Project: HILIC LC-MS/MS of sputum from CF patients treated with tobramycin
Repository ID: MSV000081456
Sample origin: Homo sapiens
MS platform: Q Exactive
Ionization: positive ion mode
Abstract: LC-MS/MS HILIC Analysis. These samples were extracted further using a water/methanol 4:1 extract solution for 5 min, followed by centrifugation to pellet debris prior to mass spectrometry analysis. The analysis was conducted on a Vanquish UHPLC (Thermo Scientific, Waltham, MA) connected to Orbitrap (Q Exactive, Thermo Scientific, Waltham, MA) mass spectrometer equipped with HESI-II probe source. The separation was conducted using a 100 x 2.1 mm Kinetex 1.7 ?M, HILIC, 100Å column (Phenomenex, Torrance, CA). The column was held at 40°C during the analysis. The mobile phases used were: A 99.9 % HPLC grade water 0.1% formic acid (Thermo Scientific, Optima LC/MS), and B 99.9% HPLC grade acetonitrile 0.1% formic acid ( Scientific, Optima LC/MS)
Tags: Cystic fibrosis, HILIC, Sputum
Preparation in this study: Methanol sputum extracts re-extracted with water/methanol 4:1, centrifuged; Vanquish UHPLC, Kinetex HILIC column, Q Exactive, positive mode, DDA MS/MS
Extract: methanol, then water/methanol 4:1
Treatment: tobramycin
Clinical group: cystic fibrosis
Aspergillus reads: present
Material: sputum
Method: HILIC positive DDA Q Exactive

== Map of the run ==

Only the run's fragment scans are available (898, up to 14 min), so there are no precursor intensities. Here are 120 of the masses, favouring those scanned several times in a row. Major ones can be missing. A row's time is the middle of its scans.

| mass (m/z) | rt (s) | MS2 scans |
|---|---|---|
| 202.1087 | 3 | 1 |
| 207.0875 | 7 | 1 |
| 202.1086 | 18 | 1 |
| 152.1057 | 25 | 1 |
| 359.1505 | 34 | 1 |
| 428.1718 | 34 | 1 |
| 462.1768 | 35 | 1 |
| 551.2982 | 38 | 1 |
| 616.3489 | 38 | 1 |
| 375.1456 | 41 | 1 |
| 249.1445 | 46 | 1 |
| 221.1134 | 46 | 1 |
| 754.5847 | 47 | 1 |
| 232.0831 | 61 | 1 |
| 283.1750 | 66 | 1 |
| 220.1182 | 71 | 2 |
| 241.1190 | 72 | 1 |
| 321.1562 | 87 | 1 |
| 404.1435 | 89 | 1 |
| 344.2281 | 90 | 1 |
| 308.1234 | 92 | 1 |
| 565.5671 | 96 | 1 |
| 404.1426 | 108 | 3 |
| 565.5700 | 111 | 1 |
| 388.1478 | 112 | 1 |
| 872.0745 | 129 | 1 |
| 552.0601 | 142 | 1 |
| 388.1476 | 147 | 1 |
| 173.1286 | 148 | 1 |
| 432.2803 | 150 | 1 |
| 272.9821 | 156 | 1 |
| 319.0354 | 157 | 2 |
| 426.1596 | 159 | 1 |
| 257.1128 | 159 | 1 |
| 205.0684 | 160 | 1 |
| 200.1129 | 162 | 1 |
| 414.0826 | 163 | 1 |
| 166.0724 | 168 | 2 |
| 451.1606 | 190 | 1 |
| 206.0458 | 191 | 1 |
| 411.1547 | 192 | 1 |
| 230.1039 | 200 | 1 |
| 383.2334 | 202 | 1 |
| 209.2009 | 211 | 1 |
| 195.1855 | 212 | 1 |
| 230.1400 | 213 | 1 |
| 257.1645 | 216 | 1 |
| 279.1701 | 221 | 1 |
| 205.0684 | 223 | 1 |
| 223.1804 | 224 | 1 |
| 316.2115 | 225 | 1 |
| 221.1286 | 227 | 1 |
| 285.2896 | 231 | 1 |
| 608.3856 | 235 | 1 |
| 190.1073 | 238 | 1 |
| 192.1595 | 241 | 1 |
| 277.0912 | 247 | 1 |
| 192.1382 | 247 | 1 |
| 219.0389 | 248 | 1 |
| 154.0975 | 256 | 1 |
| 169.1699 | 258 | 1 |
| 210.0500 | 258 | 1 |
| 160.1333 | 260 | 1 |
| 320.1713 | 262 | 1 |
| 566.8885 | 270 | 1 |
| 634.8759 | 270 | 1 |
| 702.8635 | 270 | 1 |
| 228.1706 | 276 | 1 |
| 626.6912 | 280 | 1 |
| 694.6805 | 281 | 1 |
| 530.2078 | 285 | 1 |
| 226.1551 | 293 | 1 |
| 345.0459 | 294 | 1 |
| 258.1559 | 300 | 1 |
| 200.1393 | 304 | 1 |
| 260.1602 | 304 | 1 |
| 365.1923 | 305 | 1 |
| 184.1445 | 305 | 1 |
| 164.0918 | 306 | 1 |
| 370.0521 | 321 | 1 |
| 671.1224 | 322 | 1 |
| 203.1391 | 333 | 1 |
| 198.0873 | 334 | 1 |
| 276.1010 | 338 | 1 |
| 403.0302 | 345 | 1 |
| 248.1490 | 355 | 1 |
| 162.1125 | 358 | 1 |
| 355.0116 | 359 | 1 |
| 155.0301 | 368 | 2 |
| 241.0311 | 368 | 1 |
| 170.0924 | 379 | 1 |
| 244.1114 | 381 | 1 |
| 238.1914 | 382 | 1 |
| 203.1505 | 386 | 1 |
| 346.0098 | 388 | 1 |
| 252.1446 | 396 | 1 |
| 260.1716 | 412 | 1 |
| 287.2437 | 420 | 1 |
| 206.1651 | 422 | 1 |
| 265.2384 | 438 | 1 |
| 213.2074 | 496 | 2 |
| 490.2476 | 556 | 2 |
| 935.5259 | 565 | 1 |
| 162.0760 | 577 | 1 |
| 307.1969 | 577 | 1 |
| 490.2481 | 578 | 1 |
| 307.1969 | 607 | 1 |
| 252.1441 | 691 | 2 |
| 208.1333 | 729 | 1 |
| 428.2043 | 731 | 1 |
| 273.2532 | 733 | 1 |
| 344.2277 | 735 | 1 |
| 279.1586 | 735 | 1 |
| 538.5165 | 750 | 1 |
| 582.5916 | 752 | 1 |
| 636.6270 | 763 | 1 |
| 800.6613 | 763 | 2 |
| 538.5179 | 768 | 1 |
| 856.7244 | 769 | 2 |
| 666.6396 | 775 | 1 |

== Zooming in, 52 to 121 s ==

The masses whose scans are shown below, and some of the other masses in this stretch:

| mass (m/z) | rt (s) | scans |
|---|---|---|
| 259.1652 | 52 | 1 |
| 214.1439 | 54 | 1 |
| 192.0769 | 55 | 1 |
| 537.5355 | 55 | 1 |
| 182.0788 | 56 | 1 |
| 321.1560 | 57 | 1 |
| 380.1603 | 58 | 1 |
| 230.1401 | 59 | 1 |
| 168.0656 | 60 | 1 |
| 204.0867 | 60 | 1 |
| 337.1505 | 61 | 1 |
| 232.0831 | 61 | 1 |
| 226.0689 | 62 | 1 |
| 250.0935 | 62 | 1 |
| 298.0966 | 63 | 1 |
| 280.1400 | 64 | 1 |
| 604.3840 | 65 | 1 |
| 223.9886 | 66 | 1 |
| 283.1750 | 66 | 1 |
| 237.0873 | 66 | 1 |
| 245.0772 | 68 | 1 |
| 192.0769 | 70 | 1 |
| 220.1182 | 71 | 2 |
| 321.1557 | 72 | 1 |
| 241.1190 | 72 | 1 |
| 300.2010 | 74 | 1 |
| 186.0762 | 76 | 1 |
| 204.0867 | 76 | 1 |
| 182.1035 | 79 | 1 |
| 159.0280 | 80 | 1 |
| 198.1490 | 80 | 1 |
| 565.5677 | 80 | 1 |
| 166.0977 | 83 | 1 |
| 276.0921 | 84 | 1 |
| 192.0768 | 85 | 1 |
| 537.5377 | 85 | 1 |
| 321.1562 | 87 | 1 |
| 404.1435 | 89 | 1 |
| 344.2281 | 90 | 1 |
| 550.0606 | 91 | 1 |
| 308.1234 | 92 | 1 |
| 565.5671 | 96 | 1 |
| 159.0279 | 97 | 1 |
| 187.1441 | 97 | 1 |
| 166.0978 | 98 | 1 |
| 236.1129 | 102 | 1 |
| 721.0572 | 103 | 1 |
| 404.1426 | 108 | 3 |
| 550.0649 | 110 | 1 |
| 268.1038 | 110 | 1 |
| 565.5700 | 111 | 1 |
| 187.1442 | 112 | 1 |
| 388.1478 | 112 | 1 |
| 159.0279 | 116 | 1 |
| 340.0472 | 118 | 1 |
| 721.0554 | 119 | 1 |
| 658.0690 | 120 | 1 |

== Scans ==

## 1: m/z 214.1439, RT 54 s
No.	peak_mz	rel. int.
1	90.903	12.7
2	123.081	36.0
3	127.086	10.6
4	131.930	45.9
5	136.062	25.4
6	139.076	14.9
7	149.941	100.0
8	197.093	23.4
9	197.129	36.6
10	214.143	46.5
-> Tentative composition C11H20NO3+. The call may need more than this one scan. Some main peaks are unassigned, so the spectrum may be mixed.

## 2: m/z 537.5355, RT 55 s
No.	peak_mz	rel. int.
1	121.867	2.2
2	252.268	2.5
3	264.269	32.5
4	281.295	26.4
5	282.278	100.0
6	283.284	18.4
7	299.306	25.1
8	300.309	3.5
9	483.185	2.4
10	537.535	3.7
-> Tentative composition C34H69N2O2+.

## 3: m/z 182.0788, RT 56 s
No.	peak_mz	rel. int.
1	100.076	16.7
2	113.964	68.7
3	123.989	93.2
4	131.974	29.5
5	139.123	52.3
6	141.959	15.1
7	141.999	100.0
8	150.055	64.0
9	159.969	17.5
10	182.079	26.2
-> Small ions: 100.076 C5H10NO+.

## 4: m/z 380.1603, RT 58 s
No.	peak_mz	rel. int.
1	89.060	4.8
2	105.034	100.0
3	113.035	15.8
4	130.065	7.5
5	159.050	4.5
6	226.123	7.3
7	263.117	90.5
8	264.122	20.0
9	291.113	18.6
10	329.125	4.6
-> Level 4: C21H21N3O4 | [M+H]+.
Peak formulas, by exact mass: 291.113 C18H15N2O2+ (loss of C3H7NO2); 263.117 C17H15N2O+; 226.123 C15H16NO+; 130.065 C9H8N+; 113.035 C4H5N2O2+; 105.034 C7H5O+

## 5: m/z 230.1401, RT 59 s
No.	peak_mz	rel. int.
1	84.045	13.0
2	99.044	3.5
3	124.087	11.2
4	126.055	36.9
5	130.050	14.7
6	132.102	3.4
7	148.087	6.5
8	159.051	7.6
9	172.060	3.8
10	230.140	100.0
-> Tentative composition C12H16N5+. This scan alone may not settle the call.

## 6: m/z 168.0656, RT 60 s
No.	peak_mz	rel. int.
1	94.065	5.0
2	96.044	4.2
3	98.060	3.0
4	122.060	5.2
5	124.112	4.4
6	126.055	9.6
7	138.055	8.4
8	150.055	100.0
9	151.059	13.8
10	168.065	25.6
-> Ion formula C8H10NO3+; adduct and structure open. Possibly formed in the source.
Peak formulas, by exact mass: 168.065 C8H10NO3+ precursor; 150.055 C8H8NO2+ (loss of H2O); 138.055 C7H8NO2+ (loss of CH2O); 126.055 C6H8NO2+ (loss of C2H2O); 122.060 C7H8NO+ (loss of CH2O2); 96.044 C5H6NO+ (loss of C3H4O2); 94.065 C6H8N+ (loss of C2H2O3)

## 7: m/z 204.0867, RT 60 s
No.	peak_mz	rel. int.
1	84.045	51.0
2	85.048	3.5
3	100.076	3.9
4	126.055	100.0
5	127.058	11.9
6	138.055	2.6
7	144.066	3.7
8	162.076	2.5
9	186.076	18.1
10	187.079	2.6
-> Ion formula C8H14NO5+; adduct and structure open. Likely class: Organooxygen compounds.
Peak formulas, by exact mass: 186.076 C8H12NO4+ (loss of H2O); 126.055 C6H8NO2+ (loss of C2H6O3); 84.045 C4H6NO+

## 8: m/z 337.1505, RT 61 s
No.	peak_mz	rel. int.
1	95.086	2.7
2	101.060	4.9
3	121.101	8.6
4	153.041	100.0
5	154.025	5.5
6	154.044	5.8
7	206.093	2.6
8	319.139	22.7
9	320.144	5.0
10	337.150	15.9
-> Tentative composition C15H21N4O5+. The call may need more than this one scan.
Candidates for C15H20N4O5 [M+H]+, with the chance of each: Gly-Asn-Phe, NCC(=O)NC(CC(N)=O)C(=O)NC(Cc1ccccc1)C(=O)O, p=0.35; something else, p=0.65
Peak formulas, by exact mass: 337.150 C15H21N4O5+ precursor; 319.139 C15H19N4O4+ (loss of H2O); 154.025 C5H4N3O3+; 153.041 C5H5N4O2+; 121.101 C9H13+; 101.060 C5H9O2+

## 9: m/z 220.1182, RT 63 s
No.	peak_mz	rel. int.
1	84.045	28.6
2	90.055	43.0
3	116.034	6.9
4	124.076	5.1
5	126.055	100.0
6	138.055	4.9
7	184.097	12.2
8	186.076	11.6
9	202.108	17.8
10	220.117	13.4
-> Likely formula C9H17NO5 ([M+H]+, ion C9H18NO5+). Likely class: Organooxygen compounds.
Peak formulas, by exact mass: 220.117 C9H18NO5+ precursor; 202.108 C9H16NO4+ (loss of H2O); 186.076 C8H12NO4+; 184.097 C9H14NO3+ (loss of 2 H2O); 138.055 C7H8NO2+; 126.055 C6H8NO2+; 124.076 C7H10NO+; 116.034 C4H6NO3+; 90.055 C3H8NO2+; 84.045 C4H6NO+

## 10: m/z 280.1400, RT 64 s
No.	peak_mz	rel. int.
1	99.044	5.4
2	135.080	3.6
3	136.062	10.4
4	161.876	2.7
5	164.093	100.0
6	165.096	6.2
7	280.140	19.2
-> Likely formula C12H17N5O3 ([M+H]+, ion C12H18N5O3+). Likely class: Purine nucleosides.
Candidates for C12H17N5O3 [M+H]+, with the chance of each: N6-Ethyl-deoxyadenosine, CCNc1ncnc2c1ncn2C1CC(O)C(CO)O1, p=0.19; something else, p=0.81
Peak formulas, by exact mass: 280.140 C12H18N5O3+ precursor; 164.093 C7H10N5+; 136.062 C5H6N5+; 99.044 C5H7O2+

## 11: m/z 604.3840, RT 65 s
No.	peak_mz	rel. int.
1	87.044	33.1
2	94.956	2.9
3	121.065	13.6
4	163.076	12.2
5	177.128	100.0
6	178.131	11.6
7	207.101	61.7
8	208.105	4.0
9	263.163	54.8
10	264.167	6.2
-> Likely Cc1cc(CCC(=O)OCCOCCOCCOC(=O)CCc2cc(C)c(O)c(C(C)(C)C)c2)cc(C(C)(C)C)c1O (C34H50O8, [M+NH4]+). Likely class: Benzene and substituted derivatives.
Candidates for C34H50O8 [M+NH4]+, with the chance of each: Cc1cc(CCC(=O)OCCOCCOCCOC(=O)CCc2cc(C)c(O)c(C(C)(C)C)c2)cc(C(C)(C)C)c1O, p=0.85; something else, p=0.15
Peak formulas, by exact mass: 263.163 C16H23O3+; 207.101 C12H15O3+; 177.128 C12H17O+; 163.076 C10H11O2+; 121.065 C8H9O+; 87.044 C4H7O2+

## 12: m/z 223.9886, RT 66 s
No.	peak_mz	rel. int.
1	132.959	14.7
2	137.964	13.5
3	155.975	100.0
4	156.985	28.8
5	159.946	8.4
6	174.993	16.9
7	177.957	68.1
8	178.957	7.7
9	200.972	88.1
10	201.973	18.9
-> Reads as inorganic or metal-containing ion.

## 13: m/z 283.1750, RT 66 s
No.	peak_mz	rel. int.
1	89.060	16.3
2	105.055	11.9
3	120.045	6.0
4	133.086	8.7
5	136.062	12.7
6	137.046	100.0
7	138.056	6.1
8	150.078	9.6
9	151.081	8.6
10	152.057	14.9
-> Ion formula C12H27O7+; adduct and structure open.

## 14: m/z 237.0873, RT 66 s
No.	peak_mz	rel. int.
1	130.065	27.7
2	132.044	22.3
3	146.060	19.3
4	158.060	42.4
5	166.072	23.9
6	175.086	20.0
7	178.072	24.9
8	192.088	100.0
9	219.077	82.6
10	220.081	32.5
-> Likely formula C11H12N2O4 ([M+H]+, ion C11H13N2O4+).
Peak formulas, by exact mass: 219.077 C11H11N2O3+ (loss of H2O); 175.086 C10H11N2O+ (loss of CH2O3); 158.060 C10H8NO+ (loss of CH5NO3); 146.060 C9H8NO+ (loss of C2H5NO3); 132.044 C8H6NO+; 130.065 C9H8N+

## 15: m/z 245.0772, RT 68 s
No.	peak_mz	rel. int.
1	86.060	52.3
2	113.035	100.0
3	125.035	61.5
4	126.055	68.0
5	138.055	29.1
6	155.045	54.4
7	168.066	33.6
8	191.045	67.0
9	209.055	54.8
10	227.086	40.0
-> Likely Pseudouridine, O=c1[nH]cc(C2OC(CO)C(O)C2O)c(=O)[nH]1 (C9H12N2O6, [M+H]+).
Candidates for C9H12N2O6 [M+H]+, with the chance of each: Pseudouridine, O=c1[nH]cc(C2OC(CO)C(O)C2O)c(=O)[nH]1, p=0.80; 5-(3,4,5-trihydroxyoxan-2-yl)-1H-pyrimidine-2,4-dione, O=c1[nH]cc(C2OCC(O)C(O)C2O)c(=O)[nH]1, p=0.09; something else, p=0.11
Peak formulas, by exact mass: 209.055 C9H9N2O4+ (loss of 2 H2O); 191.045 C9H7N2O3+ (loss of 3 H2O); 168.066 C8H10NO3+ (loss of CH3NO3); 155.045 C6H7N2O3+ (loss of C3H6O3); 138.055 C7H8NO2+; 126.055 C6H8NO2+; 125.035 C5H5N2O2+; 113.035 C4H5N2O2+; 86.060 C4H8NO+

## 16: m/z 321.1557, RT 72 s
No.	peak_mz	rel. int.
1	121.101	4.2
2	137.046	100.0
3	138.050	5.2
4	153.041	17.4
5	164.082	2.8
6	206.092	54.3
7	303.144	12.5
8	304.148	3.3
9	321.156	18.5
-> Likely formula C15H20N4O4 ([M+H]+, ion C15H21N4O4+).
Candidates for C15H20N4O4 [M+H]+, with the chance of each: O=C(O)CCCCCCCCC(=O)n1cnc2c(=O)[nH]cnc21 (in silico), p=0.13; something else, p=0.87
Peak formulas, by exact mass: 321.156 C15H21N4O4+ precursor; 303.144 C15H19N4O3+ (loss of H2O); 206.092 C10H12N3O2+; 153.041 C5H5N4O2+; 137.046 C5H5N4O+; 121.101 C9H13+

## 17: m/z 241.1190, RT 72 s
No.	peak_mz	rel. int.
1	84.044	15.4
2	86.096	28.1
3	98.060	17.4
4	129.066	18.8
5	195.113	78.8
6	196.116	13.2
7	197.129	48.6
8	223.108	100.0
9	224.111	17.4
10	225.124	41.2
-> Likely formula C11H16N2O4 ([M+H]+, ion C11H17N2O4+).
Peak formulas, by exact mass: 223.108 C11H15N2O3+ (loss of H2O); 197.129 C10H17N2O2+ (loss of CO2); 195.113 C10H15N2O2+ (loss of CH2O2); 129.066 C5H9N2O2+; 98.060 C5H8NO+; 86.096 C5H12N+; 84.044 C4H6NO+

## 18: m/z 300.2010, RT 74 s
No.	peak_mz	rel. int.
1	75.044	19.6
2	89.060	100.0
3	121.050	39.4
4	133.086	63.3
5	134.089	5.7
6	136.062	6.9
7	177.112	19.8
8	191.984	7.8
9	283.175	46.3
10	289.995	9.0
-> [M+NH4]+ of C12H26O7; probably Hexaethylene glycol, OCCOCCOCCOCCOCCOCCO or a near isomer. Likely class: Organooxygen compounds.
Candidates for C12H26O7 [M+NH4]+, with the chance of each: Hexaethylene glycol, OCCOCCOCCOCCOCCOCCO, p=0.45; something else, p=0.55
Peak formulas, by exact mass: 283.175 C12H27O7+ (loss of NH3); 133.086 C6H13O3+; 121.050 C4H9O4+; 89.060 C4H9O2+; 75.044 C3H7O2+

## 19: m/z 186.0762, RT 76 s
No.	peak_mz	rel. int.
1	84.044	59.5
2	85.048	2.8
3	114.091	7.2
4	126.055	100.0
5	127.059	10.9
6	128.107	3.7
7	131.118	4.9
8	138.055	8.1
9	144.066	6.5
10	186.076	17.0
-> Ion formula C8H12NO4+; adduct and structure open.
Peak formulas, by exact mass: 186.076 C8H12NO4+ precursor; 144.066 C6H10NO3+ (loss of C2H2O); 138.055 C7H8NO2+ (loss of CH4O2); 126.055 C6H8NO2+ (loss of C2H4O2); 114.091 C6H12NO+ (loss of C2O3); 84.044 C4H6NO+

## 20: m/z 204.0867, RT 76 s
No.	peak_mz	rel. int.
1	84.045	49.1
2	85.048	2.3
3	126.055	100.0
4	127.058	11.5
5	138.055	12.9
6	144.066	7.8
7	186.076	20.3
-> [M+H-H2O]+ of N-acetylglucosamine (C8H15NO6); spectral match. CC(=O)NC1C(O)OC(CO)C(O)C1O. Class: Organooxygen compounds.
Peak formulas, by exact mass: 186.076 C8H12NO4+ (loss of H2O); 144.066 C6H10NO3+ (loss of C2H4O2); 138.055 C7H8NO2+; 126.055 C6H8NO2+ (loss of C2H6O3); 84.045 C4H6NO+

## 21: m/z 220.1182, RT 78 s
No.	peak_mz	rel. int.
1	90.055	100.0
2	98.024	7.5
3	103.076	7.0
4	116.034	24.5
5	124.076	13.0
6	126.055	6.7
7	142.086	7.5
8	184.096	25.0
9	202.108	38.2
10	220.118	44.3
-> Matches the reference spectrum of pantothenic acid. Formula C9H17NO5, ion [M+H]+, structure CC(C)(CO)C(O)C(=O)NCCC(=O)O. Compound class: Organic oxygen compounds / Organooxygen compounds.
Peak formulas, by exact mass: 220.118 C9H18NO5+ precursor; 202.108 C9H16NO4+ (loss of H2O); 184.096 C9H14NO3+ (loss of 2 H2O); 142.086 C7H12NO2+ (loss of C2H6O3); 124.076 C7H10NO+; 116.034 C4H6NO3+; 103.076 C5H11O2+; 98.024 C4H4NO2+; 90.055 C3H8NO2+

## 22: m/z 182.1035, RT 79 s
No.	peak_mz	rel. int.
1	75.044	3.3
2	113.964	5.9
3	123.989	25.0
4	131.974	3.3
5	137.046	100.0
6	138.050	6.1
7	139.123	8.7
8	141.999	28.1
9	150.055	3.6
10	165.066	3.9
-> Losses from the precursor: C2H7N to 137.046. Small ions: 137.046 C5H5N4O+.

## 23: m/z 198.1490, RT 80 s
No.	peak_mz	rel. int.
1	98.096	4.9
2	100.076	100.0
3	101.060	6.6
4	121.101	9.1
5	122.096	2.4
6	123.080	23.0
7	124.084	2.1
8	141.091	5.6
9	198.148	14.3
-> Ion formula C11H20NO2+; adduct and structure open.
Peak formulas, by exact mass: 198.148 C11H20NO2+ precursor; 141.091 C8H13O2+ (loss of C3H7N); 123.080 C8H11O+ (loss of C3H9NO); 121.101 C9H13+ (loss of C2H7NO2); 101.060 C5H9O2+ (loss of C6H11N); 100.076 C5H10NO+ (loss of C6H10O); 98.096 C6H12N+

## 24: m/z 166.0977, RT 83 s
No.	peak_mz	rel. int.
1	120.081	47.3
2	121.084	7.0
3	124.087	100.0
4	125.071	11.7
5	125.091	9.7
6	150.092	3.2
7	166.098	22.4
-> Likely formula C8H11N3O ([M+H]+, ion C8H12N3O+). Likely class: Organonitrogen compounds.
Candidates for C8H11N3O [M+H]+, with the chance of each: N-(2,5-dimethylpyrimidin-4-yl)acetamide, CC(=O)Nc1nc(C)ncc1C (in silico), p=0.08; N-(4,6-dimethylpyrimidin-2-yl)acetamide, CC(=O)Nc1nc(C)cc(C)n1, p=0.03; something else, p=0.89
Peak formulas, by exact mass: 166.098 C8H12N3O+ precursor; 125.071 C6H9N2O+ (loss of C2H3N); 124.087 C6H10N3+ (loss of C2H2O)

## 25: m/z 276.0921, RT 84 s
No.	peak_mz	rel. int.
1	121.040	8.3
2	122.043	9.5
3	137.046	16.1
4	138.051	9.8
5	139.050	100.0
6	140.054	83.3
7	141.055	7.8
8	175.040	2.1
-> Small ions: 137.046 C5H5N4O+.

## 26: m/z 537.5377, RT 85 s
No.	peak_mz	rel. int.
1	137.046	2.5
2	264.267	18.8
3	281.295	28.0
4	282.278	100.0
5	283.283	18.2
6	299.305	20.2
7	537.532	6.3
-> Likely formula C34H68N2O2 ([M+H]+, ion C34H69N2O2+). Likely class: Fatty Acyls.
Candidates for C34H68N2O2 [M+H]+, with the chance of each: N-[2-(hexadecanoylamino)ethyl]hexadecanamide, CCCCCCCCCCCCCCCC(=O)NCCNC(=O)CCCCCCCCCCCCCCC, p=0.60; something else, p=0.40
Peak formulas, by exact mass: 537.532 C34H69N2O2+ precursor; 299.305 C18H39N2O+; 282.278 C18H36NO+; 281.295 C18H37N2+

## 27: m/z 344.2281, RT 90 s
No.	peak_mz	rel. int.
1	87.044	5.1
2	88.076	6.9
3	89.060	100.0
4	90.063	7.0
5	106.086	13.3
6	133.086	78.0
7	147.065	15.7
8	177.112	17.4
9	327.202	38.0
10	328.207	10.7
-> Tentatively heptaethylene glycol, OCCOCCOCCOCCOCCOCCOCCO (C14H30O8, [M+NH4]+). Likely class: Organooxygen compounds.
Candidates for C14H30O8 [M+NH4]+, with the chance of each: heptaethylene glycol, OCCOCCOCCOCCOCCOCCOCCO, p=0.66; something else, p=0.34
Peak formulas, by exact mass: 327.202 C14H31O8+ (loss of NH3); 177.112 C8H17O4+; 147.065 C6H11O4+; 133.086 C6H13O3+; 89.060 C4H9O2+; 87.044 C4H7O2+

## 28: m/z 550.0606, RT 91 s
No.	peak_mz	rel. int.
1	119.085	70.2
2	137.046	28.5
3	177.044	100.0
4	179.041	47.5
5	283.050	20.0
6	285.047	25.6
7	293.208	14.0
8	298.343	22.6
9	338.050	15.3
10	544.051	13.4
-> Small ions: 137.046 C5H5N4O+, 119.085 C9H11+.

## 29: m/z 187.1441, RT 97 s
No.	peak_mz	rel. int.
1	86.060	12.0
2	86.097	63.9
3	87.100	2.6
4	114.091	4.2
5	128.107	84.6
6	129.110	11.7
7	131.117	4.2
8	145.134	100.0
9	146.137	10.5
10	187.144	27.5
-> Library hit: N-(5-acetamidopentyl)acetamide; C9H18N2O2; [M+H]+; CC(=O)NCCCCCNC(C)=O. Class: Carboxylic acids and derivatives.
Peak formulas, by exact mass: 187.144 C9H19N2O2+ precursor; 145.134 C7H17N2O+ (loss of C2H2O); 131.117 C6H15N2O+ (loss of C3H4O); 128.107 C7H14NO+ (loss of C2H5NO); 114.091 C6H12NO+ (loss of C3H7NO); 86.097 C5H12N+

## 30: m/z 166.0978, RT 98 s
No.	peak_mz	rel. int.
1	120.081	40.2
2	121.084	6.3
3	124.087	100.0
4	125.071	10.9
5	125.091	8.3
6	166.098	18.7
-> Likely formula C8H11N3O ([M+H]+, ion C8H12N3O+).
Peak formulas, by exact mass: 166.098 C8H12N3O+ precursor; 125.071 C6H9N2O+ (loss of C2H3N); 124.087 C6H10N3+ (loss of C2H2O)

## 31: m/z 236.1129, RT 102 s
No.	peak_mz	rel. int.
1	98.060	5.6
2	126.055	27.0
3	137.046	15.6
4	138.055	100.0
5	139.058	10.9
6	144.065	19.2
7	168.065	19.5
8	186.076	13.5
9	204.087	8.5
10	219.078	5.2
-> [M+H]+ of C9H17NO6; probably Methyl 2-acetamido-2-deoxy-glucopyranoside, COC1OC(CO)C(O)C(O)C1NC(C)=O or a near isomer. Likely class: Organooxygen compounds.
Peak formulas, by exact mass: 204.087 C8H14NO5+ (loss of CH4O); 186.076 C8H12NO4+; 168.065 C8H10NO3+; 144.065 C6H10NO3+ (loss of C3H8O3); 138.055 C7H8NO2+; 126.055 C6H8NO2+; 98.060 C5H8NO+

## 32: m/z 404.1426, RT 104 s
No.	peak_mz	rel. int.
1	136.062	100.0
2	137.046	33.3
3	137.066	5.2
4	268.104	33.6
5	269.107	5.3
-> Candidate ion formulas, none certain: C15H18N9O5+ 0.22. Small ions: 137.046 C5H5N4O+, 136.062 C5H6N5+.

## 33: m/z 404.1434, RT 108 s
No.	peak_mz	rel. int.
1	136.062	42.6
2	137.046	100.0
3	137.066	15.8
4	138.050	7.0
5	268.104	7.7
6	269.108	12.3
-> Small ions: 137.046 C5H5N4O+, 136.062 C5H6N5+.

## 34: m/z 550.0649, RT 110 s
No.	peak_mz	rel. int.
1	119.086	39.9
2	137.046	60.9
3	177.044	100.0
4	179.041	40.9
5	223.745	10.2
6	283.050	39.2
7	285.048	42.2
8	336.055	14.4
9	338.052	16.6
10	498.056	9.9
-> Small ions: 137.046 C5H5N4O+, 119.086 C9H11+.

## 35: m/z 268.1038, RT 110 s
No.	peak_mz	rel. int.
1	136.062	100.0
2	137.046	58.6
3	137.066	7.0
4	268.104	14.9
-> Best structure, with high confidence: Adenosine, Nc1ncnc2c1ncn2C1OC(CO)C(O)C1O (C10H13N5O4, [M+H]+). Likely class: Purine nucleosides.
Candidates for C10H13N5O4 [M+H]+, with the chance of each: Adenosine, Nc1ncnc2c1ncn2C1OC(CO)C(O)C1O, p=0.92; something else, p=0.08
Peak formulas, by exact mass: 268.104 C10H14N5O4+ precursor; 137.046 C5H5N4O+; 136.062 C5H6N5+ protonated adenine

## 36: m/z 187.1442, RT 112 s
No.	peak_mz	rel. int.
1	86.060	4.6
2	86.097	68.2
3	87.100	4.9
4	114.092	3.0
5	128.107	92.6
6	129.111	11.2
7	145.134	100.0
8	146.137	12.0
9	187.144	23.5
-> Putatively N-(5-acetamidopentyl)acetamide (C9H18N2O2, [M+H]+): CC(=O)NCCCCCNC(C)=O. Compound class: Carboxylic acids and derivatives.
Peak formulas, by exact mass: 187.144 C9H19N2O2+ precursor; 145.134 C7H17N2O+ (loss of C2H2O); 128.107 C7H14NO+ (loss of C2H5NO); 114.092 C6H12NO+ (loss of C3H7NO); 86.097 C5H12N+

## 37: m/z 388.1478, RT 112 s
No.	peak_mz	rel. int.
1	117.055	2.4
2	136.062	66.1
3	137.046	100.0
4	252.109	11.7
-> Candidate ion formulas, none certain: C15H26N5O3S2+ 0.09. Small ions: 137.046 C5H5N4O+, 136.062 C5H6N5+.

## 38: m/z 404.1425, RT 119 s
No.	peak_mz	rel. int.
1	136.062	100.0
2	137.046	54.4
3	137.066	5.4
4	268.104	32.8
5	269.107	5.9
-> Candidate ion formulas, none certain: C15H18N9O5+ 0.22; C15H26N5O4S2+ 0.14. Small ions: 137.046 C5H5N4O+, 136.062 C5H6N5+.

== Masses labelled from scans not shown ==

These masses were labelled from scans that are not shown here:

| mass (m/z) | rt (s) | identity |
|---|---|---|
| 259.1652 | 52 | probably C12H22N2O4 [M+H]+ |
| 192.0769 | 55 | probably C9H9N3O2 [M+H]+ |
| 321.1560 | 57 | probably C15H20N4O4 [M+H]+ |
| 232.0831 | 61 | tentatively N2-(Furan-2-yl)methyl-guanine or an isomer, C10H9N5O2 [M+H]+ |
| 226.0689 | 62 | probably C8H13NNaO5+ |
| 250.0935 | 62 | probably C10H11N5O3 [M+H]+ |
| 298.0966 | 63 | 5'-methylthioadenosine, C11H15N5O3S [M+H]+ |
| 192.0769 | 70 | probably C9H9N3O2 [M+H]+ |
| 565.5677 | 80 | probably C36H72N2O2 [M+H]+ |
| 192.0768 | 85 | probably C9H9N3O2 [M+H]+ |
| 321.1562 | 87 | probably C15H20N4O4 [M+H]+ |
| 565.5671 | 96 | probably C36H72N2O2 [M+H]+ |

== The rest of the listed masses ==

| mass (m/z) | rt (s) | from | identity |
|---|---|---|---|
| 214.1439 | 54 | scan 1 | tentatively C11H20NO3+ (the spectrum may be mixed) |
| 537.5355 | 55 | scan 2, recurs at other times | tentatively C34H69N2O2+ (perhaps background, or a peak's tail) |
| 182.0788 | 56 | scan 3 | unlabelled |
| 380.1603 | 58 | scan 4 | probably C21H21N3O4 [M+H]+ |
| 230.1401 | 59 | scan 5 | tentatively C12H16N5+ |
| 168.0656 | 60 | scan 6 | C8H10NO3+ |
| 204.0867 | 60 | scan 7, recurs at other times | C8H14NO5+ (perhaps background, or a peak's tail) |
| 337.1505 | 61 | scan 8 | tentatively C15H21N4O5+ |
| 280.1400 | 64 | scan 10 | probably C12H17N5O3 [M+H]+ |
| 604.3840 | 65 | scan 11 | likely Cc1cc(CCC(=O)OCCOCCOCCOC(=O)CCc2cc(C)c(O)c(C(C)(C)C)c2)cc(C(C)(C)C)c1O, C34H50O8 [M+NH4]+, usually a lab contaminant |
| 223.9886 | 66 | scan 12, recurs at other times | probably an inorganic or metal-containing ion (perhaps background, or a peak's tail) |
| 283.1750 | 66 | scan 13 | probably C12H27O7+ |
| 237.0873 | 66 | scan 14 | probably C11H12N2O4 [M+H]+ |
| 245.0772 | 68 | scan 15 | likely Pseudouridine, C9H12N2O6 [M+H]+ |
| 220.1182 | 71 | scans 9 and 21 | putatively pantothenic acid, C9H17NO5 [M+H]+ |
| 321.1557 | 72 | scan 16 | probably C15H20N4O4 [M+H]+ |
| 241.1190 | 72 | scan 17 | probably C11H16N2O4 [M+H]+ |
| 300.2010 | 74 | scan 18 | likely Hexaethylene glycol or an isomer, C12H26O7 [M+NH4]+, usually a lab contaminant |
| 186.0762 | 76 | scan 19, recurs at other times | C8H12NO4+ (perhaps background, or a peak's tail) |
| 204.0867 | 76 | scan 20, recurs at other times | putatively N-acetylglucosamine, C8H15NO6 [M+H-H2O]+ (perhaps background, or a peak's tail) |
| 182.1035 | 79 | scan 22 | unlabelled |
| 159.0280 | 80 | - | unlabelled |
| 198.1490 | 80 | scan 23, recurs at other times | C11H20NO2+ (perhaps background, or a peak's tail) |
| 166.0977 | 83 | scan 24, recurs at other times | probably C8H11N3O [M+H]+ (perhaps background, or a peak's tail) |
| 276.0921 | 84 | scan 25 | unlabelled |
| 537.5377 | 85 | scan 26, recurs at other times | probably C34H68N2O2 [M+H]+ (perhaps background, or a peak's tail) |
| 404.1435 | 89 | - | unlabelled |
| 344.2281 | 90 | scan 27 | tentatively heptaethylene glycol, C14H30O8 [M+NH4]+, usually a lab contaminant |
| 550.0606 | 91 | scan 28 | unlabelled |
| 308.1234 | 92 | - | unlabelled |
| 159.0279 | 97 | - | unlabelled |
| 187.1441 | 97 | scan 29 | putatively N-(5-acetamidopentyl)acetamide, C9H18N2O2 [M+H]+ |
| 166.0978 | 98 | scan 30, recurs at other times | probably C8H11N3O [M+H]+ (perhaps background, or a peak's tail) |
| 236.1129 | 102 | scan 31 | likely Methyl 2-acetamido-2-deoxy-glucopyranoside or an isomer, C9H17NO6 [M+H]+ |
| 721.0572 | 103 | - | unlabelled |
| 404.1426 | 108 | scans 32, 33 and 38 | unlabelled |
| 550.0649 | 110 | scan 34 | unlabelled |
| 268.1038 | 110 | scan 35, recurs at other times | Adenosine, C10H13N5O4 [M+H]+ (perhaps background, or a peak's tail) |
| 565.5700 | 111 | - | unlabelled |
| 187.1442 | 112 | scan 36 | putatively N-(5-acetamidopentyl)acetamide, C9H18N2O2 [M+H]+ |
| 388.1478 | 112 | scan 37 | unlabelled |
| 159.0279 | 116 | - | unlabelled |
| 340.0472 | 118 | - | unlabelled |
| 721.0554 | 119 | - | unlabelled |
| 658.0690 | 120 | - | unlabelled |